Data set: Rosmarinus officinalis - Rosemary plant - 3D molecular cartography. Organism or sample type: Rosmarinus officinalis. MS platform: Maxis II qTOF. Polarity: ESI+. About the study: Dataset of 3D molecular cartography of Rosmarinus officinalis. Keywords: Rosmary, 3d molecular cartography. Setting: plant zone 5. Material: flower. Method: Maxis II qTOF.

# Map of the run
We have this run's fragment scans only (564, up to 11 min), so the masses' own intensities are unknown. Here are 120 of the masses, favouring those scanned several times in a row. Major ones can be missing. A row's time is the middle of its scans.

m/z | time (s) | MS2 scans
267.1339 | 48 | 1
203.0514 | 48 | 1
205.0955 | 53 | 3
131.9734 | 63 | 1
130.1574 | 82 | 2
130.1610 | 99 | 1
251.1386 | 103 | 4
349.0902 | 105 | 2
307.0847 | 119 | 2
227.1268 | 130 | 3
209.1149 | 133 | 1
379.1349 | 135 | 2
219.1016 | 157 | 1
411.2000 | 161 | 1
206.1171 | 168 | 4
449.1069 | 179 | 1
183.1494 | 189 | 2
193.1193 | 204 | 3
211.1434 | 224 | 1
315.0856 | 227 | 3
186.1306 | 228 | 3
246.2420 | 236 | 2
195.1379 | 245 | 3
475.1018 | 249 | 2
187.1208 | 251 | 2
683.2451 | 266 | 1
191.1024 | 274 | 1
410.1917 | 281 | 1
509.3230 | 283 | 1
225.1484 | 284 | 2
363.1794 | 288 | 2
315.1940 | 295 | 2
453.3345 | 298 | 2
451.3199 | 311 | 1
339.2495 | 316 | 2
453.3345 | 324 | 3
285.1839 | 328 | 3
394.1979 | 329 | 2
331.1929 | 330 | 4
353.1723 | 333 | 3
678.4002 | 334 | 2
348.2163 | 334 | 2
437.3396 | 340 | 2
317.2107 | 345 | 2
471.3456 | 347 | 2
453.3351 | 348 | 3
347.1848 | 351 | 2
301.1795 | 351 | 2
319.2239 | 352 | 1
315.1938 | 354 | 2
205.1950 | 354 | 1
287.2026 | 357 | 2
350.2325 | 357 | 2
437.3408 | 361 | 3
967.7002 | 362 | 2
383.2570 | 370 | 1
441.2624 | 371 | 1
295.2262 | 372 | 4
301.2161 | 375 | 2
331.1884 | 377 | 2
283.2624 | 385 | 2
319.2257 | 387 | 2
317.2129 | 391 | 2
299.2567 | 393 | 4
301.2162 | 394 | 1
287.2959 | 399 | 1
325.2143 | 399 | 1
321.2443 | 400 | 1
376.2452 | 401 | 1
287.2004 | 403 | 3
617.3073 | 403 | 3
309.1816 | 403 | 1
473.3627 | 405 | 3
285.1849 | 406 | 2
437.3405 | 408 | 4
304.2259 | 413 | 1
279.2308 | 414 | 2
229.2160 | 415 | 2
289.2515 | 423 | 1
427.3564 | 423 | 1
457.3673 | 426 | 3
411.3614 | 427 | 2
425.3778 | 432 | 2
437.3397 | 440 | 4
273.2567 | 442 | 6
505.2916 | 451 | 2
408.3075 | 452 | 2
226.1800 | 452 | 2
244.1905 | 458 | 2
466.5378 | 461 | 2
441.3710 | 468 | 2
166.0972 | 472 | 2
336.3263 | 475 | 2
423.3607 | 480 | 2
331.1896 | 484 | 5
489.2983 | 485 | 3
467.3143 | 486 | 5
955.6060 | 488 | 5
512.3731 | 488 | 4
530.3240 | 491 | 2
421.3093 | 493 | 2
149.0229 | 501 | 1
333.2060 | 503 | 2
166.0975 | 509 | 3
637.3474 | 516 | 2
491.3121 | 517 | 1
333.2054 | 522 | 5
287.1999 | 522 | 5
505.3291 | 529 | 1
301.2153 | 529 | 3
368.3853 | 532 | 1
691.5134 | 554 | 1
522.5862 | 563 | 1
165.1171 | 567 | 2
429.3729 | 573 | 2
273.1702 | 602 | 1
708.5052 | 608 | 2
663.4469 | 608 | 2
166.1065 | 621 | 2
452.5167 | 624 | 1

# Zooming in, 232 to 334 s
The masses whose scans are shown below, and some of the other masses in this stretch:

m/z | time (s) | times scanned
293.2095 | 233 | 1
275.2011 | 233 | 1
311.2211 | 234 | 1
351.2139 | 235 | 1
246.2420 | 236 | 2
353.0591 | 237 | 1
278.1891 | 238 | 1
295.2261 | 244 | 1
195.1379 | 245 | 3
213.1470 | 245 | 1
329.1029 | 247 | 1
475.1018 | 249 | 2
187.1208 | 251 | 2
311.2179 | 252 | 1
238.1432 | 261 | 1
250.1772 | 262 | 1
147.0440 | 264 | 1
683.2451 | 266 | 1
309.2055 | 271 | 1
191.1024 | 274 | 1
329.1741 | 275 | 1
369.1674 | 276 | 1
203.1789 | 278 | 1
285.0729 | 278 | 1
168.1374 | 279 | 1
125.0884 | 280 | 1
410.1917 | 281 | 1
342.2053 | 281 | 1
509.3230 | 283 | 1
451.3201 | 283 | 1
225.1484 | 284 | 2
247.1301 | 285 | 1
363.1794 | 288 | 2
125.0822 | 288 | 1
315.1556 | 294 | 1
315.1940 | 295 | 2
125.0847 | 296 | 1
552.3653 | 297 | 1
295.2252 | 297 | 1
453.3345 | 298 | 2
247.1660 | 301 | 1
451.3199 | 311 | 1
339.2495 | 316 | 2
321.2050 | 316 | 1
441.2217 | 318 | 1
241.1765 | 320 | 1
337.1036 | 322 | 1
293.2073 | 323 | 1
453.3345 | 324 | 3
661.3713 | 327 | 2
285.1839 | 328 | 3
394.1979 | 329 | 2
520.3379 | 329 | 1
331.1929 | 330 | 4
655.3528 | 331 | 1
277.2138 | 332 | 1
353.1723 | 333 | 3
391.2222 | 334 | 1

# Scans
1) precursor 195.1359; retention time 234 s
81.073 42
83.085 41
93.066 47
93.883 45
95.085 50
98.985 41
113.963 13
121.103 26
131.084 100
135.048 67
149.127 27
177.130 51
Fragments with one fitting formula: 83.085 C6H11+.

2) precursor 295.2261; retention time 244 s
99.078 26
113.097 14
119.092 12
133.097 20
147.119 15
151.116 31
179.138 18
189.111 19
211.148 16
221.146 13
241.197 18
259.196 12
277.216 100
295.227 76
Ion C18H31O3+, likely [M+H]+ of C18H30O3; structure open.

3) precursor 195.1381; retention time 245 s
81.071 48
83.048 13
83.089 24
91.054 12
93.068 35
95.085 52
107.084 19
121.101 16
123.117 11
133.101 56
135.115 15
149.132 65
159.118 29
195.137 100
The ion is C12H19O2+.
Candidates for C12H18O2 [M+H]+, with the chance of each:
- dodeca-2,10-dienedial, O=CC=CCCCCCCC=CC=O 0.06
- 1-oxacyclotrideca-4,11-dien-2-one, O=C1CC=CCCCCCC=CCO1 0.05
- none of these 0.89
Fragment ions:
- m/z 83.048 C5H7O+
- m/z 91.054 C7H7+
- m/z 93.068 C7H9+
- m/z 95.085 C7H11+
- m/z 107.084 C8H11+
- m/z 121.101 C9H13+
- m/z 123.117 C9H15+
- m/z 133.101 C10H13+
- m/z 135.115 C10H15+
- m/z 149.132 C11H17+
- m/z 159.118 C12H15+
- m/z 195.137 C12H19O2+ (precursor)

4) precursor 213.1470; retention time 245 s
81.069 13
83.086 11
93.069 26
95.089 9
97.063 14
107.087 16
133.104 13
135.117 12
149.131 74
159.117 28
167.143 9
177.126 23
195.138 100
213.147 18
Ion C12H21O3+, likely [M+H]+ of C12H20O3; structure open.
Candidates, with the chance of each:
- Dodecanedioic acid, O=C(O)CCCCCCCCCCC(=O)O as [M+H-H2O]+ 0.17
- oxacyclotridecane-2,9-dione, O=C1CCCCCCC(=O)OCCCC1 as [M+H]+ 0.05
- none of these 0.78
Fragment ions:
- m/z 81.069 C6H9+
- m/z 83.086 C6H11+
- m/z 93.069 C7H9+
- m/z 135.117 C10H15+
- m/z 149.131 C11H17+
- m/z 159.117 C12H15+
- m/z 167.143 C11H19O+
- m/z 177.126 C12H17O+
- m/z 195.138 C12H19O2+
- m/z 213.147 C12H21O3+ (precursor)

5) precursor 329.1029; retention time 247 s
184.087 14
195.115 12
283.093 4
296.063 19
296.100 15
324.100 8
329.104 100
Ion formula probably C18H17O6+. This scan alone may not settle the call.

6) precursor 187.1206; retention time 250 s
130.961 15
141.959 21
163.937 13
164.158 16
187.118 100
The ion is C10H16N2Na+. Another ion of the same compound would help confirm this.

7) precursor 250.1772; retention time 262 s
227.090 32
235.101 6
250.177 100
The ion is C13H25NNaO2+. Another ion of the same compound would help confirm this.

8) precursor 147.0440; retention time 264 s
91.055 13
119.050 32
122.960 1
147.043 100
The ion is C9H7O2+.
Fragment ions:
- m/z 91.055 C7H7+
- m/z 119.050 C8H7O+
- m/z 147.043 C9H7O2+ (precursor)

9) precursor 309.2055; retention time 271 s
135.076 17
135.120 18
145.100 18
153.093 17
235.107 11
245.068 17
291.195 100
Losses from the precursor: H2O to 291.195. Formula candidates: C18H29O4+, score 0.79. If right, neutral C18H28O4, [M+H]+. Assuming C18H29O4+: assigned ions: 291.195 C18H27O3+, 145.100 C11H13+.

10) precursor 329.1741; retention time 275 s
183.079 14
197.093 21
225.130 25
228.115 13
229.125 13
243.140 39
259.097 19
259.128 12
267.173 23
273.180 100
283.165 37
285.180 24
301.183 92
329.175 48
Ion formula probably C20H25O4+.

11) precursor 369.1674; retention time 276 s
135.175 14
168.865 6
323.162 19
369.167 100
The ion is C20H26NaO5+. Another ion of the same compound would help confirm this.

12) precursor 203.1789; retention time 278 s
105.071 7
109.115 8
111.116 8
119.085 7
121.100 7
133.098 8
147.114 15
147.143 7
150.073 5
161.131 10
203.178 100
The ion is C15H23+.

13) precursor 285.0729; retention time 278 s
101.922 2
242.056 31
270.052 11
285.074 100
Ion formula probably C16H13O5+.
Candidates for C16H12O5 [M+H]+, with the chance of each:
- Acacetin, COc1ccc(-c2cc(=O)c3c(O)cc(O)cc3o2)cc1 0.27
- none of these 0.73

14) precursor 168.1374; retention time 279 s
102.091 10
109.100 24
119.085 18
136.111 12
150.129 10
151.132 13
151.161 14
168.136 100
The ion is C10H18NO+.
Candidates for C10H17NO [M+H]+, with the chance of each:
- (NE)-N-[(2E)-3,7-dimethylocta-2,6-dienylidene]hydroxylamine, CC(C)=CCCC(C)=CC=NO 0.10
- 1-hydroxy-2,2,5,5-tetramethyl-3,4-dimethylidenepyrrolidine, C=C1C(=C)C(C)(C)N(O)C1(C)C 0.04
- none of these 0.86
Fragment ions:
- m/z 102.091 C5H12NO+
- m/z 109.100 C8H13+
- m/z 119.085 C9H11+
- m/z 136.111 C9H14N+
- m/z 150.129 C10H16N+
- m/z 168.136 C10H18NO+ (precursor)

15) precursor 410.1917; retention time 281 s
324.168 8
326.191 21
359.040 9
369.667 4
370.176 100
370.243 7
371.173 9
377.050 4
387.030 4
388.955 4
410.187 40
Ion formula probably C22H29NNaO5+. Another ion of the same compound would help confirm this.

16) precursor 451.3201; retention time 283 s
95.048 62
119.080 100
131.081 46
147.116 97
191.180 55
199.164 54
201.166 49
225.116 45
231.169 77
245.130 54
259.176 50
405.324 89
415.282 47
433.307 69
Losses from the precursor: H2O to 433.307. Fragments with one fitting formula: 119.080 C4H11N2O2+.

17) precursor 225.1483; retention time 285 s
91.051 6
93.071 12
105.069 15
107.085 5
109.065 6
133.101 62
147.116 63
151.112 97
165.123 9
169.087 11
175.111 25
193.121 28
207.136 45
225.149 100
Ion C13H21O3+, likely [M+H]+ of C13H20O3; structure open.
Candidates for C13H20O3 [M+H]+, with the chance of each:
- Methyl jasmonate, CCC=CCC1C(=O)CCC1CC(=O)OC 0.43
- none of these 0.57
Fragment ions:
- m/z 105.069 C8H9+
- m/z 107.085 C8H11+
- m/z 109.065 C7H9O+
- m/z 133.101 C10H13+
- m/z 147.116 C11H15+
- m/z 151.112 C10H15O+
- m/z 169.087 C9H13O3+
- m/z 175.111 C12H15O+
- m/z 193.121 C12H17O2+
- m/z 207.136 C13H19O2+
- m/z 225.149 C13H21O3+ (precursor)

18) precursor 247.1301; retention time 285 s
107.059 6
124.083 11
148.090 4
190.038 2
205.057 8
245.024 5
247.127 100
Appears at about the same time as scan 17, and the two masses fit one molecule, C13H20O3, as [M+H]+ there and [M+Na]+ here. So this ion is probably C13H20NaO3+.

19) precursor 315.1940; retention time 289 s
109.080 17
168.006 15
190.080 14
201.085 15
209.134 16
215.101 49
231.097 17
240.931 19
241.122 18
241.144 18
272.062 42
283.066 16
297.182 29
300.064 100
The ion is C20H27O3+. This scan alone may not settle the call. Much of the strong signal is not assigned to this ion.

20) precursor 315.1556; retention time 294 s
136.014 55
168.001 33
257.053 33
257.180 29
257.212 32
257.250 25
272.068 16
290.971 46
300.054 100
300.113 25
Ion formula probably C15H19N6O2+.

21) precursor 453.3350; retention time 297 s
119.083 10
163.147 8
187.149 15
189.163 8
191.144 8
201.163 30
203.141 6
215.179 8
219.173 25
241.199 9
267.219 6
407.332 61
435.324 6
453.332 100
The ion is C30H45O3+.
Fragment ions:
- m/z 163.147 C12H19+
- m/z 187.149 C14H19+
- m/z 189.163 C14H21+
- m/z 191.144 C13H19O+
- m/z 201.163 C15H21+
- m/z 203.141 C14H19O+
- m/z 215.179 C16H23+
- m/z 219.173 C15H23O+
- m/z 407.332 C29H43O+
- m/z 435.324 C30H43O2+
- m/z 453.332 C30H45O3+ (precursor)

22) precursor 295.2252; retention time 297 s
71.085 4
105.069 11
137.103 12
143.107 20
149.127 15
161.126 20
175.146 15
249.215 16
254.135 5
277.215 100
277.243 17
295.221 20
Ion formula probably C18H31O3+.
Candidates for C18H30O3 [M+H]+, with the chance of each:
- OPC-8, CCC=CCC1C(=O)CCC1CCCCCCCC(=O)O 0.10
- none of these 0.90
Fragment ions:
- m/z 71.085 C5H11+
- m/z 105.069 C8H9+
- m/z 143.107 C8H15O2+
- m/z 277.215 C18H29O2+

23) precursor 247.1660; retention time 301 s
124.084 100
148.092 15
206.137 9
Ion formula probably C12H19N6+. This scan alone may not settle the call. Much of the strong signal is not assigned to this ion.

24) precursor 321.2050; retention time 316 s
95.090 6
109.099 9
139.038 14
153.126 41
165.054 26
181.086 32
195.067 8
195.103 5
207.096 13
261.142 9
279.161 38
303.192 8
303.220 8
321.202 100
Ion formula probably C19H29O4+.
Fragment ions:
- m/z 139.038 C7H7O3+
- m/z 153.126 C10H17O+
- m/z 165.054 C9H9O3+
- m/z 181.086 C10H13O3+
- m/z 279.161 C16H23O4+
- m/z 303.192 C19H27O3+
- m/z 321.202 C19H29O4+ (precursor)

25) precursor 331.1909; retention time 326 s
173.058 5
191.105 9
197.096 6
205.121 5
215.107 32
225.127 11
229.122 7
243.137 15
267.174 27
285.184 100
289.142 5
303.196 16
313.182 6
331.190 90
carnosol, C20H26O4, [M+H]+, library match (level 2). SMILES C(C)(C)c1cc2c(c(O)c1O)C13CCCC(C)(C)C1CC2OC3=O.
Fragment ions:
- m/z 173.058 C11H9O2+
- m/z 191.105 C12H15O2+
- m/z 197.096 C14H13O+
- m/z 205.121 C13H17O2+
- m/z 215.107 C14H15O2+
- m/z 225.127 C16H17O+
- m/z 229.122 C15H17O2+
- m/z 243.137 C16H19O2+
- m/z 267.174 C19H23O+
- m/z 285.184 C19H25O2+
- m/z 289.142 C17H21O4+
- m/z 303.196 C19H27O3+
- m/z 313.182 C20H25O3+
- m/z 331.190 C20H27O4+ (precursor)

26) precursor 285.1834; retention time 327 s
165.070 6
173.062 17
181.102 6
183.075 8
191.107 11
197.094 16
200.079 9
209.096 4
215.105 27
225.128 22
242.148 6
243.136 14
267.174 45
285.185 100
The ion is C19H25O2+. May be an in-source fragment.
Fragment ions:
- m/z 181.102 C14H13+
- m/z 191.107 C12H15O2+
- m/z 197.094 C14H13O+
- m/z 215.105 C14H15O2+
- m/z 225.128 C16H17O+
- m/z 243.136 C16H19O2+
- m/z 267.174 C19H23O+
- m/z 285.185 C19H25O2+ (precursor)

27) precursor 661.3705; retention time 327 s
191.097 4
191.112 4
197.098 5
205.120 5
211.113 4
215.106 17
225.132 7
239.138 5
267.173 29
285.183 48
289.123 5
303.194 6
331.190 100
The ion is C40H53O8+.
Fragment ions:
- m/z 205.120 C13H17O2+
- m/z 215.106 C14H15O2+
- m/z 225.132 C9H21O6+
- m/z 267.173 C19H23O+
- m/z 285.183 C19H25O2+
- m/z 289.123 C20H17O2+
- m/z 303.194 C19H27O3+
- m/z 331.190 C20H27O4+

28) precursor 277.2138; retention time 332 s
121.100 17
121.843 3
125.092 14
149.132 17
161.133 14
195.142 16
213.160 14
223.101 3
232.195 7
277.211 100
Ion formula probably C16H30NaO2+. Another ion of the same compound would help confirm this.
Fragment ions:
- m/z 121.100 C9H13+
- m/z 125.092 C6H14NaO+
- m/z 149.132 C11H17+
- m/z 277.211 C16H30NaO2+ (precursor)

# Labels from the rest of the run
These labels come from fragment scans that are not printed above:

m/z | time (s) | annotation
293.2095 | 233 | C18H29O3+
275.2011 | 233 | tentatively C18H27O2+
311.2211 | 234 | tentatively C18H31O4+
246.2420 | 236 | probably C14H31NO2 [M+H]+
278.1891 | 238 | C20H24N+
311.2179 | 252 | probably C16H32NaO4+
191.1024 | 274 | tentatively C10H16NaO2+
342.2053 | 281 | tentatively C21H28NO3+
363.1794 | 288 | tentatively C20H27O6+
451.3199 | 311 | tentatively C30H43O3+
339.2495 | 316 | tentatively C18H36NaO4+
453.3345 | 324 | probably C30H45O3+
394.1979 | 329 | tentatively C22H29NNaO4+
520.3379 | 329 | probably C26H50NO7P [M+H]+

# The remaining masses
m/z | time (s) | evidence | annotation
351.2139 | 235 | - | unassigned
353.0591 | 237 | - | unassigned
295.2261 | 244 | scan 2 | probably C18H30O3 [M+H]+
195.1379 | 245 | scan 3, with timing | probably [M+H-H2O]+ of the molecule that gives 213.1470 (C12H20O3)
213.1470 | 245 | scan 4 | probably C12H20O3 [M+H]+
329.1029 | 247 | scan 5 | tentatively C18H17O6+
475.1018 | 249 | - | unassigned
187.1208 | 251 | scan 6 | probably C10H16N2Na+
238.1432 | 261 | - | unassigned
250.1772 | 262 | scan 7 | probably C13H25NNaO2+
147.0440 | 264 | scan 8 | C9H7O2+
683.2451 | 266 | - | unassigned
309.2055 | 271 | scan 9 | unassigned
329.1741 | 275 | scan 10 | tentatively C20H25O4+
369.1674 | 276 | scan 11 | probably C20H26NaO5+
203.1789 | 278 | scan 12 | probably C15H23+
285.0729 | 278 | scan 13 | tentatively C16H13O5+
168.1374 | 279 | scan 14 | C10H18NO+
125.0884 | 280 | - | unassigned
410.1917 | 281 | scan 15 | tentatively C22H29NNaO5+
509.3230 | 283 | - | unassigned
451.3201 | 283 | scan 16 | unassigned
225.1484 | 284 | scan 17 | probably C13H20O3 [M+H]+
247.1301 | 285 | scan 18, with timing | probably [M+Na]+ of the molecule that gives 225.1484 (C13H20O3)
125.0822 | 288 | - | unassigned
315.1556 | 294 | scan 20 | tentatively C15H19N6O2+
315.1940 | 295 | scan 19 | probably C20H27O3+ (the spectrum may be mixed)
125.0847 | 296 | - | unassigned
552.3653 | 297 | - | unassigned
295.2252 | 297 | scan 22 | tentatively C18H31O3+
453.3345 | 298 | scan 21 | C30H45O3+
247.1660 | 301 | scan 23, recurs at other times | tentatively C12H19N6+ (the spectrum may be mixed) (perhaps background, or a peak's tail)
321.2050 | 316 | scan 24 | tentatively C19H29O4+
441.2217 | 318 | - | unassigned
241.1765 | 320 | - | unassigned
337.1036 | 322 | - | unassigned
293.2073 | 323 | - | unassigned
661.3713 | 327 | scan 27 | C40H53O8+
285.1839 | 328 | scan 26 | C19H25O2+
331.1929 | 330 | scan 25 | putatively carnosol, C20H26O4 [M+H]+
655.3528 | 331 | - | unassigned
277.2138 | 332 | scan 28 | tentatively C16H30NaO2+
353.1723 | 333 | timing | probably [M+Na]+ of the molecule that gives 331.1929 (putatively carnosol)
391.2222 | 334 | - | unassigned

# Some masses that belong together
- At 245 s, 2 masses probably come from one molecule, C12H20O3: 213.1470 [M+H]+ and 195.1379 [M+H-H2O]+.
- At 284 s, 2 masses probably come from one molecule, C13H20O3: 225.1484 [M+H]+ and 247.1301 [M+Na]+.
- At 330 s, 2 masses probably come from one molecule, putatively carnosol (C20H26O4): 331.1929 [M+H]+ and 353.1723 [M+Na]+.